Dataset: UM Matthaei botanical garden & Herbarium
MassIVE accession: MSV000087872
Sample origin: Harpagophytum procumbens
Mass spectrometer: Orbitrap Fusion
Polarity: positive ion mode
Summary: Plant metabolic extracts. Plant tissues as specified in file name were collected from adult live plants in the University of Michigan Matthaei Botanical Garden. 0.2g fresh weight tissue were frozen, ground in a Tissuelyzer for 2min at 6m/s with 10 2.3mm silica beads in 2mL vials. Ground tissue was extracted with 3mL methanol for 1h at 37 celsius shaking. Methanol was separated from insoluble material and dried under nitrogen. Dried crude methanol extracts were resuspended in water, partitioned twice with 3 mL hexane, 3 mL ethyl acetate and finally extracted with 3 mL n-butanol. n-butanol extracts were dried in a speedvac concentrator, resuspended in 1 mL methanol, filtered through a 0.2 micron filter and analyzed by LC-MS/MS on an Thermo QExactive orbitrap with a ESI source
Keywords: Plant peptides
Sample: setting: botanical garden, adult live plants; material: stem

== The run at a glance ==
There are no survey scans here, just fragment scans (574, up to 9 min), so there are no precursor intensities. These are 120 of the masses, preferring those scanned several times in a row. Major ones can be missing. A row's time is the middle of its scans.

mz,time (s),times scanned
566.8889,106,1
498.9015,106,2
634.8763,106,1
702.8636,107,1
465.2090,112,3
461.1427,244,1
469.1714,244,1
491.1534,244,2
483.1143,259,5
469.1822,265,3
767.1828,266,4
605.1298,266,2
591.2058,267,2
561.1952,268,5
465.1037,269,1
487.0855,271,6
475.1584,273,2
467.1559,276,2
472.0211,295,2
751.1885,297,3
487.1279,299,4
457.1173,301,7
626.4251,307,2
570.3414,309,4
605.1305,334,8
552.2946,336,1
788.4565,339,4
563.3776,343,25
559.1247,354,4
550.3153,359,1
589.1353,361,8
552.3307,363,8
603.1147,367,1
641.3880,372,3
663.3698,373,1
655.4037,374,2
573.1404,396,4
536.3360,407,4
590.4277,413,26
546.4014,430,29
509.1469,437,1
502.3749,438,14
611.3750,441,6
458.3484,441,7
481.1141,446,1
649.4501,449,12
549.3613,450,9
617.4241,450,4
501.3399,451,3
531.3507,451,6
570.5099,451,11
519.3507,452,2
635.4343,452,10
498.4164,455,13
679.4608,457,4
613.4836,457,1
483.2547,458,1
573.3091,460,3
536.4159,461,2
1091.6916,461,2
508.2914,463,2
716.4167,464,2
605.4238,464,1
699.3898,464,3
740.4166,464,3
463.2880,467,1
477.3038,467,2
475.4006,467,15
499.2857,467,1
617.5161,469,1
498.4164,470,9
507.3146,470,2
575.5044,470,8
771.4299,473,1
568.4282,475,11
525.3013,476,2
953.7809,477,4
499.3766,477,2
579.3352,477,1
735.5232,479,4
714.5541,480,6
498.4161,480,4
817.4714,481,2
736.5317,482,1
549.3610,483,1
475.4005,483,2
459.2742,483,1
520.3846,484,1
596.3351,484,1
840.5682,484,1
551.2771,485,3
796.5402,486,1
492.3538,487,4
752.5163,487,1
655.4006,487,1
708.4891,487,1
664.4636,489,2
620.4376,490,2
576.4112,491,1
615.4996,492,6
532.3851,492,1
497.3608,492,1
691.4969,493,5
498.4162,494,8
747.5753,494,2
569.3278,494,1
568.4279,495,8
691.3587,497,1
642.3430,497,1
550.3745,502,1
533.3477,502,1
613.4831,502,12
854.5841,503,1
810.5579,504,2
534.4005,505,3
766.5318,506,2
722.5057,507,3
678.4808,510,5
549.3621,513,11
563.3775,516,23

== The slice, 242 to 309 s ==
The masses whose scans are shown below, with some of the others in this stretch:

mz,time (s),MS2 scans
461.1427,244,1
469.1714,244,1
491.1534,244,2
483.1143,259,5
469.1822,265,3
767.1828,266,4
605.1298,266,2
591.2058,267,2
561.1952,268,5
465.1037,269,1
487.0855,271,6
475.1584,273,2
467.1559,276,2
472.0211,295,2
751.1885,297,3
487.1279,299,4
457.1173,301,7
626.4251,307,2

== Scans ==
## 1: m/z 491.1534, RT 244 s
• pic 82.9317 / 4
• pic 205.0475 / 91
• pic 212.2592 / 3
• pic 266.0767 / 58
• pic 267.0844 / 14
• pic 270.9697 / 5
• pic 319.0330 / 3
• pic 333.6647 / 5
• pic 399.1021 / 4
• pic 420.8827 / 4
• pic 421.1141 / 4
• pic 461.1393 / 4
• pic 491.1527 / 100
Ion C22H28NaO11+, likely [M+Na]+ of C22H28O11; structure open.
Structure candidates for C22H28O11 [M+Na]+, most likely first: COc1cc(C(=O)C(CO)Oc2c(OC)cc(C(O)C(O)CO)cc2OC)cc(OC)c1O (in silico), p=19%; not listed, p=81%
Annotated peaks: 205.0475 = C9H10NaO4+; 266.0767 = C11H15NaO6+•; 267.0844 = C11H16NaO6+; 270.9697 = C7H4NaO10+; 491.1527 = C22H28NaO11+ precursor

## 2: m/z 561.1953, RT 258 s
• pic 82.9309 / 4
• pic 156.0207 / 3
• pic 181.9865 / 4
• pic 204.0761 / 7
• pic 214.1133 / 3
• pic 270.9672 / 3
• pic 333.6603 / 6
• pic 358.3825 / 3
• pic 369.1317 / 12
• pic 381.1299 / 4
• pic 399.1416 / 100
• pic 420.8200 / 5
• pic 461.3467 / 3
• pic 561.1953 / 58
Ion C26H34NaO12+, likely [M+Na]+ of C26H34O12; structure open.
Structure candidates for C26H34O12 [M+Na]+, most likely first: COc1cc(CCCO)ccc1OC(CO)C(=O)c1ccc(OC2OC(CO)C(O)C(O)C2O)c(OC)c1 (in silico), p=14%; not listed, p=86%
Annotated peaks: 381.1299 = C20H22NaO6+ (loss of C6H12O6); 399.1416 = C20H24NaO7+ (loss of C6H10O5); 561.1953 = C26H34NaO12+ precursor

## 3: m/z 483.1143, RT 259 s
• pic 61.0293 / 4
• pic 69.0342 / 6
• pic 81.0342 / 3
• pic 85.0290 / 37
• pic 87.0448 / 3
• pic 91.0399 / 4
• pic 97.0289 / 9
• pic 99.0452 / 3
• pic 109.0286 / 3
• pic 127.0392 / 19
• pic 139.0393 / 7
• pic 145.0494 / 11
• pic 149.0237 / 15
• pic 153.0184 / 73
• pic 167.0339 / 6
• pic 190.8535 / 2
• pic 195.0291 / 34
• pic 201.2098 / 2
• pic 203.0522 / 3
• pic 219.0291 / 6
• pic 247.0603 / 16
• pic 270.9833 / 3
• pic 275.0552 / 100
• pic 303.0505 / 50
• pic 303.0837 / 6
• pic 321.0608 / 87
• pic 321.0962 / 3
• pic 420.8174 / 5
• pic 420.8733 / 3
Tentatively O=C1c2c(O)cc(OC3OC(CO)C(O)C(O)C3O)cc2OC(c2cc(O)c(O)c(O)c2)C1O or a related isomer (C21H22O13, [M+H]+).
Annotated peaks: 69.0342 = C4H5O+; 85.0290 = C4H5O2+; 91.0399 = C3H7O3+; 97.0289 = C5H5O2+; 127.0392 = C6H7O3+; 139.0393 = C7H7O3+; 145.0494 = C6H9O4+; 149.0237 = C8H5O3+; 153.0184 = C7H5O4+; 167.0339 = C8H7O4+; 195.0291 = C9H7O5+; 219.0291 = C11H7O5+; 247.0603 = C13H11O5+; 275.0552 = C14H11O6+; 303.0505 = C15H11O7+ (loss of C6H12O6); 321.0608 = C15H13O8+ (loss of C6H10O5)

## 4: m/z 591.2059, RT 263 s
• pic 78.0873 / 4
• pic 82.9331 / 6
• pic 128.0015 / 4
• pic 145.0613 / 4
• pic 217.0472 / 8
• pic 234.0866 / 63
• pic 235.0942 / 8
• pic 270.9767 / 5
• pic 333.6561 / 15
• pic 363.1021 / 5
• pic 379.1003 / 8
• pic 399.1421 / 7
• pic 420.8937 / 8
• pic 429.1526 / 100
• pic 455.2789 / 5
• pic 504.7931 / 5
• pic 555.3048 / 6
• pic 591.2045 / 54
Ion C27H36NaO13+, likely [M+Na]+ of C27H36O13; structure open.
Structure candidates for C27H36O13 [M+Na]+, most likely first: COc1cc(C(=O)C(CO)Oc2c(OC)cc(CCCO)cc2OC)ccc1OC1OC(CO)C(O)C(O)C1O (in silico), p=19%; not listed, p=81%
Annotated peaks: 217.0472 = C10H10NaO4+; 234.0866 = C11H15NaO4+•; 235.0942 = C11H16NaO4+; 379.1003 = C16H20NaO9+; 399.1421 = C20H24NaO7+ (loss of C7H12O6); 429.1526 = C21H26NaO8+ (loss of C6H10O5); 591.2045 = C27H36NaO13+ precursor

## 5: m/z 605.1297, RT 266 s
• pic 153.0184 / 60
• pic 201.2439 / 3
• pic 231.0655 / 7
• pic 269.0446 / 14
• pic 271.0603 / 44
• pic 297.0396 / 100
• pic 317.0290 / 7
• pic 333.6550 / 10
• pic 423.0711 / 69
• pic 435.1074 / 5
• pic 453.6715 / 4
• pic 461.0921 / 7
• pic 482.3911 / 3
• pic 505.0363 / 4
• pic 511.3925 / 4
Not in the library, but it fragments like Kolaflavanone (COc1ccc(C2Oc3c(c(O)cc(O)c3C3C(=O)c4c(O)cc(O)cc4OC3c3ccc(O)cc3)C(=O)C2O)cc1O) offset by +15.9949 = +O. That gives C31H24O13 ([M+H]+). Probably an extra oxygen (hydroxylated or oxidized form); the site is not known. The scaffold is a hypothesis.
Annotated peaks: 153.0184 = C7H5O4+; 231.0655 = C13H11O4+; 269.0446 = C15H9O5+; 271.0603 = C15H11O5+; 297.0396 = C16H9O6+; 317.0290 = C15H9O8+; 423.0711 = C22H15O9+ (loss of C9H10O4); 435.1074 = C24H19O8+ (loss of C7H6O5)

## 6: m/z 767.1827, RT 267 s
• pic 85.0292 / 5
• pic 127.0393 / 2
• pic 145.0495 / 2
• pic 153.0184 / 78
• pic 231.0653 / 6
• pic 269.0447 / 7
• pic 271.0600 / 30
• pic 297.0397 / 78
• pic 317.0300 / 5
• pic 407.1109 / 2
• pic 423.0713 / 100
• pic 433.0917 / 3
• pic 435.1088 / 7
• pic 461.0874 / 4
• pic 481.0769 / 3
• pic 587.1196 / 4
Best ion formula, uncertain: C37H35O18+.
Annotated peaks: 85.0292 = C4H5O2+; 153.0184 = C7H5O4+; 231.0653 = C13H11O4+; 269.0447 = C15H9O5+; 271.0600 = C15H11O5+; 297.0397 = C16H9O6+; 317.0300 = C15H9O8+; 423.0713 = C22H15O9+; 435.1088 = C24H19O8+

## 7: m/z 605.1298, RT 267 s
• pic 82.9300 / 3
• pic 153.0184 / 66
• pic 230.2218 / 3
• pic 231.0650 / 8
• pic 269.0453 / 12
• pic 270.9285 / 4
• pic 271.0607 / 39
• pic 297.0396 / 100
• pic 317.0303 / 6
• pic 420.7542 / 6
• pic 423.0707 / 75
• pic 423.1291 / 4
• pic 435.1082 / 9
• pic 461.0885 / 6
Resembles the [M+H]+ spectrum of Kolaflavanone (COc1ccc(C2Oc3c(c(O)cc(O)c3C3C(=O)c4c(O)cc(O)cc4OC3c3ccc(O)cc3)C(=O)C2O)cc1O, m/z 589.1341); the precursor differs by +O. So [M+H]+ of C31H24O13. Likely change: an extra oxygen (hydroxylated or oxidized form). The scaffold is a hypothesis.
Annotated peaks: 153.0184 = C7H5O4+; 231.0650 = C13H11O4+; 269.0453 = C15H9O5+; 271.0607 = C15H11O5+; 297.0396 = C16H9O6+; 317.0303 = C15H9O8+; 423.0707 = C22H15O9+ (loss of C9H10O4); 435.1082 = C24H19O8+ (loss of C7H6O5); 461.0885 = C25H17O9+ (loss of C6H8O4)

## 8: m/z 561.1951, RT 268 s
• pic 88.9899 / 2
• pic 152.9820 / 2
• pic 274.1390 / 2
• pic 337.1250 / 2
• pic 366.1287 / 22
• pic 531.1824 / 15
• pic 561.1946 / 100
Ion C26H34NaO12+, likely [M+Na]+ of C26H34O12; structure open.
Structure candidates for C26H34O12 [M+Na]+, most likely first: COc1cc(C(=O)C(CO)Oc2ccc(CCCOC3OC(CO)C(O)C(O)C3O)cc2OC)ccc1O (in silico), p=14%; not listed, p=86%
Annotated peaks: 337.1250 = C15H22NaO7+; 366.1287 = C16H23NaO8+•; 531.1824 = C25H32NaO11+ (loss of CH2O); 561.1946 = C26H34NaO12+ precursor

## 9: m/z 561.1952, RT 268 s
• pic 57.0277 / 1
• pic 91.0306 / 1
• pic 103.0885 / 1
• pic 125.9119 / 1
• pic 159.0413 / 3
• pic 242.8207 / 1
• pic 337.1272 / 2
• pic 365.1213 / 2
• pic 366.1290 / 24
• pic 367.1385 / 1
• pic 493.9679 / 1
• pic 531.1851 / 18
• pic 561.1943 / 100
Ion C26H34NaO12+, likely [M+Na]+ of C26H34O12; structure open.
Structure candidates for C26H34O12 [M+Na]+, most likely first: COc1cc(C(=O)C(CO)Oc2ccc(CCCOC3OC(CO)C(O)C(O)C3O)cc2OC)ccc1O (in silico), p=14%; not listed, p=86%
Annotated peaks: 159.0413 = C8H8NaO2+; 365.1213 = C16H22NaO8+ (loss of C10H12O4); 366.1290 = C16H23NaO8+•; 531.1851 = C25H32NaO11+ (loss of CH2O); 561.1943 = C26H34NaO12+ precursor

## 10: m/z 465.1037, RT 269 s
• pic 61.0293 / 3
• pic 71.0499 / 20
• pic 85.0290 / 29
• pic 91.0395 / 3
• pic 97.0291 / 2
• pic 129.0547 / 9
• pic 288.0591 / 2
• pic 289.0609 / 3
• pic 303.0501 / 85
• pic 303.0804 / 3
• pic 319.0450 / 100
[M+H]+ of C21H20O12. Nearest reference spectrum Myricitrin, CC1OC(Oc2c(-c3cc(O)c(O)c(O)c3)oc3cc(O)cc(O)c3c2=O)C(O)C(O)C1O; the fit is partial, so an isomer is as likely.
Annotated peaks: 71.0499 = C4H7O+; 85.0290 = C4H5O2+; 129.0547 = C6H9O3+; 303.0501 = C15H11O7+ (loss of C6H10O5); 319.0450 = C15H11O8+ (loss of C6H10O4)

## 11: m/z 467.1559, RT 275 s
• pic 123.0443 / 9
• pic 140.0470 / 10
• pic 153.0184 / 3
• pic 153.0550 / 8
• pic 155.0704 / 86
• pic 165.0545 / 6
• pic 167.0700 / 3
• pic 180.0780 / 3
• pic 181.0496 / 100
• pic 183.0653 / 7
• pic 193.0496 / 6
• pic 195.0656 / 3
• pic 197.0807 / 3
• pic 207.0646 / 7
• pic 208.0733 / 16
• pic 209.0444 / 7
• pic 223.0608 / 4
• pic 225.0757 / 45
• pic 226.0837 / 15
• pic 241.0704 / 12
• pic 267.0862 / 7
Ion C22H27O11+, likely [M+H]+ of C22H26O11; structure open.
Annotated peaks: 123.0443 = C7H7O2+; 153.0550 = C8H9O3+; 155.0704 = C8H11O3+; 165.0545 = C9H9O3+; 181.0496 = C9H9O4+; 183.0653 = C9H11O4+; 193.0496 = C10H9O4+; 207.0646 = C11H11O4+; 208.0733 = C11H12O4+•; 209.0444 = C10H9O5+; 225.0757 = C11H13O5+; 226.0837 = C11H14O5+•; 241.0704 = C11H13O6+; 267.0862 = C13H15O6+

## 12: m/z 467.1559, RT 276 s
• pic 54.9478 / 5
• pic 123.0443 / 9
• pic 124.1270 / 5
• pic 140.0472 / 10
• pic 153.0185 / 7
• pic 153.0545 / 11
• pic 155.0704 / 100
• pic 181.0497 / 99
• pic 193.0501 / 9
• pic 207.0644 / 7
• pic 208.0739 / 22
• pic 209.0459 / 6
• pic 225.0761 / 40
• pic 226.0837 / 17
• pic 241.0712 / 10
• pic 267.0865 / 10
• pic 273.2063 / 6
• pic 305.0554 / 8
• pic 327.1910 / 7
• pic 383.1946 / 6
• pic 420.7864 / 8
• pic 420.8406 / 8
Ion C22H27O11+, likely [M+H]+ of C22H26O11; structure open.
Annotated peaks: 123.0443 = C7H7O2+; 140.0472 = C7H8O3+•; 153.0185 = C7H5O4+; 153.0545 = C8H9O3+; 155.0704 = C8H11O3+; 181.0497 = C9H9O4+; 193.0501 = C10H9O4+; 207.0644 = C11H11O4+; 208.0739 = C11H12O4+•; 225.0761 = C11H13O5+; 226.0837 = C11H14O5+•; 241.0712 = C11H13O6+; 267.0865 = C13H15O6+

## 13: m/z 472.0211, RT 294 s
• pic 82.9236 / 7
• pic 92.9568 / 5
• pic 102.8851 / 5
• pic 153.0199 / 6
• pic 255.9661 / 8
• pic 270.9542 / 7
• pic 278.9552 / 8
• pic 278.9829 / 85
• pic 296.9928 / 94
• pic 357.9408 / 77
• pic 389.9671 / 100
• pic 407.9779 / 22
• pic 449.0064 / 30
Likely inorganic or metal-containing ion.

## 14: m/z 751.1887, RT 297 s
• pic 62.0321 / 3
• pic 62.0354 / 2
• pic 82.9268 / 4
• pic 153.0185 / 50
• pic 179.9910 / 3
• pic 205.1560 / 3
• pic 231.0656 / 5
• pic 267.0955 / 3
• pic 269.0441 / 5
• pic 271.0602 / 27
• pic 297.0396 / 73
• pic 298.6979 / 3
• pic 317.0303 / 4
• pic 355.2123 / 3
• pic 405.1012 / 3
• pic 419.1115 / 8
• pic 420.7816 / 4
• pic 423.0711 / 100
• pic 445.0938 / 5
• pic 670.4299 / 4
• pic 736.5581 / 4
Ion C37H35O17+, likely [M+H]+ of C37H34O17; structure open.
Annotated peaks: 153.0185 = C7H5O4+; 231.0656 = C13H11O4+; 269.0441 = C15H9O5+; 271.0602 = C15H11O5+; 297.0396 = C16H9O6+; 419.1115 = C24H19O7+; 423.0711 = C22H15O9+; 445.0938 = C25H17O8+

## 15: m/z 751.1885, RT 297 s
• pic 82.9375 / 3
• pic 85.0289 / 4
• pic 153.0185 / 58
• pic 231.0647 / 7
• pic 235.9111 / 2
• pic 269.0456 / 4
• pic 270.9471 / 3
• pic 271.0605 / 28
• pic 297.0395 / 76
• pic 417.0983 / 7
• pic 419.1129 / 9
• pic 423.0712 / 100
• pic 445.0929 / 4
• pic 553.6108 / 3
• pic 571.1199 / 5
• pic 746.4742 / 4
Ion C37H35O17+, likely [M+H]+ of C37H34O17; structure open.
Annotated peaks: 85.0289 = C4H5O2+; 153.0185 = C7H5O4+; 231.0647 = C13H11O4+; 269.0456 = C15H9O5+; 271.0605 = C15H11O5+; 297.0395 = C16H9O6+; 417.0983 = C24H17O7+; 419.1129 = C24H19O7+; 423.0712 = C22H15O9+

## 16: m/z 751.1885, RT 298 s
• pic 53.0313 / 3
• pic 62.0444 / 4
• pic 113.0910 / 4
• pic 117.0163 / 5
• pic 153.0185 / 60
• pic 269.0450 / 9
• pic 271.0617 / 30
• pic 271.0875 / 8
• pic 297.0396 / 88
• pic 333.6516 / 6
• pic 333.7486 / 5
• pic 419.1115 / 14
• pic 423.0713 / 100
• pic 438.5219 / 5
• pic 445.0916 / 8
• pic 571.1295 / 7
Ion C37H35O17+, likely [M+H]+ of C37H34O17; structure open.
Annotated peaks: 153.0185 = C7H5O4+; 269.0450 = C15H9O5+; 271.0617 = C15H11O5+; 297.0396 = C16H9O6+; 419.1115 = C24H19O7+; 423.0713 = C22H15O9+; 445.0916 = C25H17O8+; 571.1295 = C24H27O16+ (loss of C13H8O)

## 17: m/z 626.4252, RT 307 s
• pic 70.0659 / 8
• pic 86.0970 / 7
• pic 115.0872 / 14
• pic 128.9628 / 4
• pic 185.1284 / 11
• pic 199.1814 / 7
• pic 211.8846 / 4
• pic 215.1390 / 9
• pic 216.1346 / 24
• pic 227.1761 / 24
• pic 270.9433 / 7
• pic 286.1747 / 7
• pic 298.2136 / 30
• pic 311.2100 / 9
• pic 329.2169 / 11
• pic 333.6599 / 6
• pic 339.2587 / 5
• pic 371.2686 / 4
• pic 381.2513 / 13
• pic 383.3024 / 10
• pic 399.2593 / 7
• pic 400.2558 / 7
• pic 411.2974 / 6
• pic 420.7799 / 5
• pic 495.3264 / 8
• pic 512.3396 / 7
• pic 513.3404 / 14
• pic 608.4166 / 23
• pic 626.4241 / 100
Ion C30H56N7O7+, likely [M+H]+ of C30H55N7O7; structure open. Class: Carboxylic acids and derivatives.
Annotated peaks: 70.0659 = C4H8N+; 86.0970 = C5H12N+; 115.0872 = C5H11N2O+; 185.1284 = C9H17N2O2+; 199.1814 = C11H23N2O+; 215.1390 = C10H19N2O3+; 216.1346 = C9H18N3O3+; 227.1761 = C12H23N2O2+; 286.1747 = C11H22N6O3+•; 298.2136 = C15H28N3O3+; 329.2169 = C13H27N7O3+•; 371.2686 = C23H35N2O2+; 383.3024 = C20H39N4O3+; 400.2558 = C18H34N5O5+; 411.2974 = C21H39N4O4+; 513.3404 = C24H45N6O6+ (loss of C6H11NO); 608.4166 = C30H54N7O6+ (loss of H2O); 626.4241 = C30H56N7O7+ precursor

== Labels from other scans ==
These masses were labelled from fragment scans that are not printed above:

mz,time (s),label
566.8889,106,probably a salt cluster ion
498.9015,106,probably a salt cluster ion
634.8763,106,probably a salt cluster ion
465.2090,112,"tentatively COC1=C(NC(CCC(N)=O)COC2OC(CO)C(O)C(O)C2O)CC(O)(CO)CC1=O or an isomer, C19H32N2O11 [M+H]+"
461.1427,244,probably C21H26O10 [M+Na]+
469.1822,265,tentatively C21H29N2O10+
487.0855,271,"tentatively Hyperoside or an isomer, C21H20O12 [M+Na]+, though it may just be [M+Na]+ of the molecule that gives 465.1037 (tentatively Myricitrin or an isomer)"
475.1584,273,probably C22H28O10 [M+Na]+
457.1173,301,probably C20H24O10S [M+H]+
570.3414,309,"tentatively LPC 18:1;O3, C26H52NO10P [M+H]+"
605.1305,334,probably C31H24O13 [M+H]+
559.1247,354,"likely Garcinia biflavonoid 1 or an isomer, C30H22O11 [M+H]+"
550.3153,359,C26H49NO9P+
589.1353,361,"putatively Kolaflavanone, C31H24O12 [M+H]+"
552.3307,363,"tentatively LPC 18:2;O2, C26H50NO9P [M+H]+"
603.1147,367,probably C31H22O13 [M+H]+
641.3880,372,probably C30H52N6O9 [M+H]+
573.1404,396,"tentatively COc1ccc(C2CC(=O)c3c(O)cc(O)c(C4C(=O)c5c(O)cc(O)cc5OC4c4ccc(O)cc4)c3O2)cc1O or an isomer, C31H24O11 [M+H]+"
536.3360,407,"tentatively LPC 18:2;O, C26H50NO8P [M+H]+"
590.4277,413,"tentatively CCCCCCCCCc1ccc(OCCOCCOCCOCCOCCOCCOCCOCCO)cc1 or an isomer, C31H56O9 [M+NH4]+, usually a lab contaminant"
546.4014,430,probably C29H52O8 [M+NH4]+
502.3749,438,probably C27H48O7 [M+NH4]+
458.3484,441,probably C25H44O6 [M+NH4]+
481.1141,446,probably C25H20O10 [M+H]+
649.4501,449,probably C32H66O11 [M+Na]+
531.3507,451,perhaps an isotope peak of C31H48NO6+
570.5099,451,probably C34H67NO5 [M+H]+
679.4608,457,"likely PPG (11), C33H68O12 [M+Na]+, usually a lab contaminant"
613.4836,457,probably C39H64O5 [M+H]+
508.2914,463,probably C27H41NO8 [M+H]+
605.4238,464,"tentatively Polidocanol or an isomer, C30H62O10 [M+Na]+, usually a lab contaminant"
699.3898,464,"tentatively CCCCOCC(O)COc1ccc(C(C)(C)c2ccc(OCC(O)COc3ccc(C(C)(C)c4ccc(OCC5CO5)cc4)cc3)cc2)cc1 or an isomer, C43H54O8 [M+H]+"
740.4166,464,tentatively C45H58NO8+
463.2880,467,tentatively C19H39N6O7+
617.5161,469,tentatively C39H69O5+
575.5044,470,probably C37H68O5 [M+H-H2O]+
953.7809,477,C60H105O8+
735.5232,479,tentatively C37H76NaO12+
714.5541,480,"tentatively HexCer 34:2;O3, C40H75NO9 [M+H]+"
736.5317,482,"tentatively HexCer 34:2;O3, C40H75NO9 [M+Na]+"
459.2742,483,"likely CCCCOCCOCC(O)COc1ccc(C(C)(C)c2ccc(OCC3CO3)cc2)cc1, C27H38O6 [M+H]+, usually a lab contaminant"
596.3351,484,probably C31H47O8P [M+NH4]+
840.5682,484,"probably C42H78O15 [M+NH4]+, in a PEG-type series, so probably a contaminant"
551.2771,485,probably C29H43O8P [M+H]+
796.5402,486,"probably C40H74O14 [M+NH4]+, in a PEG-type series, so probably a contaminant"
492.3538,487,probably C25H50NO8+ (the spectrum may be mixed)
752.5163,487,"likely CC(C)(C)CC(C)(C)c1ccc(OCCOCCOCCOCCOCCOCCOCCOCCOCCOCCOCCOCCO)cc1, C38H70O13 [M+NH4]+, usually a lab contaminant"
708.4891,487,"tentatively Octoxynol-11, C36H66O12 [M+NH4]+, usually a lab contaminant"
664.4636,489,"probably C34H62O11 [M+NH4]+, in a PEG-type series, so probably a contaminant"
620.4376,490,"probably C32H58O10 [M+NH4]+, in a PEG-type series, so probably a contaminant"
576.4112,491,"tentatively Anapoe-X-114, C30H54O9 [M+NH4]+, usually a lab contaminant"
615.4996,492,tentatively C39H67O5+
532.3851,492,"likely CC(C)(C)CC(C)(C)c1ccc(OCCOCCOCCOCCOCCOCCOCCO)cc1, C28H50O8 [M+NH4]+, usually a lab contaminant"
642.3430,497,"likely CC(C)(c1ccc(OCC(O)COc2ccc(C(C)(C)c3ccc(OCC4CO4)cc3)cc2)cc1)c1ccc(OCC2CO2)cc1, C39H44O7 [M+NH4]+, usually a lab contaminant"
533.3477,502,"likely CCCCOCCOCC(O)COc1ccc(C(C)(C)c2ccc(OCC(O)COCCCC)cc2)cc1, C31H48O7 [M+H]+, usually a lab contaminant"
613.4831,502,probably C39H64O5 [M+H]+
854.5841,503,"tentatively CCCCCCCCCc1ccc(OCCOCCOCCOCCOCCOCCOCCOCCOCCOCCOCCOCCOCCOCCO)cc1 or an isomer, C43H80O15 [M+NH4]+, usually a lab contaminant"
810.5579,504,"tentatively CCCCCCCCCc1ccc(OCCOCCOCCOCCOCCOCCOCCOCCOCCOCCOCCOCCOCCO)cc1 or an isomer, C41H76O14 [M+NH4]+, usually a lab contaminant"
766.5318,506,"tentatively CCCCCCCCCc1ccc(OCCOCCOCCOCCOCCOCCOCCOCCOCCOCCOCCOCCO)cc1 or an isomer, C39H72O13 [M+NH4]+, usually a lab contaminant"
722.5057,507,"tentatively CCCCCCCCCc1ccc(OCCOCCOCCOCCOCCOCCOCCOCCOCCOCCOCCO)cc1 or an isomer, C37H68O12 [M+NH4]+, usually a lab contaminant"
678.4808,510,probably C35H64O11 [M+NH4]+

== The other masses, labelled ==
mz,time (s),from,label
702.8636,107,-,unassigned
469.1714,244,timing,probably [M+H]+ of the molecule that gives 491.1534 (C22H28O11)
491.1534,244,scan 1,probably C22H28O11 [M+Na]+
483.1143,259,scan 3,"tentatively O=C1c2c(O)cc(OC3OC(CO)C(O)C(O)C3O)cc2OC(c2cc(O)c(O)c(O)c2)C1O or an isomer, C21H22O13 [M+H]+"
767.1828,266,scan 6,tentatively C37H35O18+
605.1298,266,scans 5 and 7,probably C31H24O13 [M+H]+
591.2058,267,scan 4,probably C27H36O13 [M+Na]+
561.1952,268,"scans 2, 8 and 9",probably C26H34O12 [M+Na]+
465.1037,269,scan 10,"tentatively Myricitrin or an isomer, C21H20O12 [M+H]+"
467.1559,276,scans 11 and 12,probably C22H26O11 [M+H]+
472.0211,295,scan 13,probably an inorganic or metal-containing ion
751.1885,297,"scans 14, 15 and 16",probably C37H34O17 [M+H]+
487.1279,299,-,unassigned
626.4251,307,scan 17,probably C30H55N7O7 [M+H]+
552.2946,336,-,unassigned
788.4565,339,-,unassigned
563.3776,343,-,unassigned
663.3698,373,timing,probably [M+Na]+ of the molecule that gives 641.3880 (C30H52N6O9)
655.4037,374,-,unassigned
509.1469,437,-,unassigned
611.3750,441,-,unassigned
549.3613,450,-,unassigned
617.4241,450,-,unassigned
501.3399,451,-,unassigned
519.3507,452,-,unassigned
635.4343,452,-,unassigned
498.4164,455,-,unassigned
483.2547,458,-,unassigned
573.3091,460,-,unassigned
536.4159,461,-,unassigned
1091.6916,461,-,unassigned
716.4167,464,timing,probably [M+NH4]+ of the molecule that gives 699.3898 (C43H54O8)
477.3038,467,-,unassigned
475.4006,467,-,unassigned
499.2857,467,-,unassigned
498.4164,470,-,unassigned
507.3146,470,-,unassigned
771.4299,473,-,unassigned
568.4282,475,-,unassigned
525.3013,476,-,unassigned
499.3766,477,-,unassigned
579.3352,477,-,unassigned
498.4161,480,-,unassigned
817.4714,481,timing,"probably [M+K]+ of the molecule that gives 796.5402 (C40H74O14), in a PEG-type series, so probably a contaminant"
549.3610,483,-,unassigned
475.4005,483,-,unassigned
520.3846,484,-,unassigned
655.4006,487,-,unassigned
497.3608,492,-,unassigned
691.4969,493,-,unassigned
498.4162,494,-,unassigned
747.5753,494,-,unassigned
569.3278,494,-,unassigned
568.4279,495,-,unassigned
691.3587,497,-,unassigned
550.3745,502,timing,"probably [M+NH4]+ of the molecule that gives 533.3477 (C31H48O7), usually a lab contaminant"
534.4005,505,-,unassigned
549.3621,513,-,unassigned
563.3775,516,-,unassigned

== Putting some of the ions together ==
- At 244 s, 2 masses probably come from one molecule, C22H28O11: 491.1534 [M+Na]+ and 469.1714 [M+H]+.
- At 372 s, 2 masses probably come from one molecule, C30H52N6O9: 641.3880 [M+H]+ and 663.3698 [M+Na]+.
- At 464 s, 2 masses probably come from one molecule, tentatively CCCCOCC(O)COc1ccc(C(C)(C)c2ccc(OCC(O)COc3ccc(C(C)(C)c4ccc(OCC5CO5)cc4)cc3)cc2)cc1 or an isomer (C43H54O8): 699.3898 [M+H]+ and 716.4167 [M+NH4]+.
- At 486 s, 2 masses probably come from one molecule, C40H74O14, in a PEG-type series, so probably a contaminant: 796.5402 [M+NH4]+ and 817.4714 [M+K]+.
- At 502 s, 2 masses probably come from one molecule, likely CCCCOCCOCC(O)COc1ccc(C(C)(C)c2ccc(OCC(O)COCCCC)cc2)cc1 (C31H48O7), usually a lab contaminant: 533.3477 [M+H]+ and 550.3745 [M+NH4]+.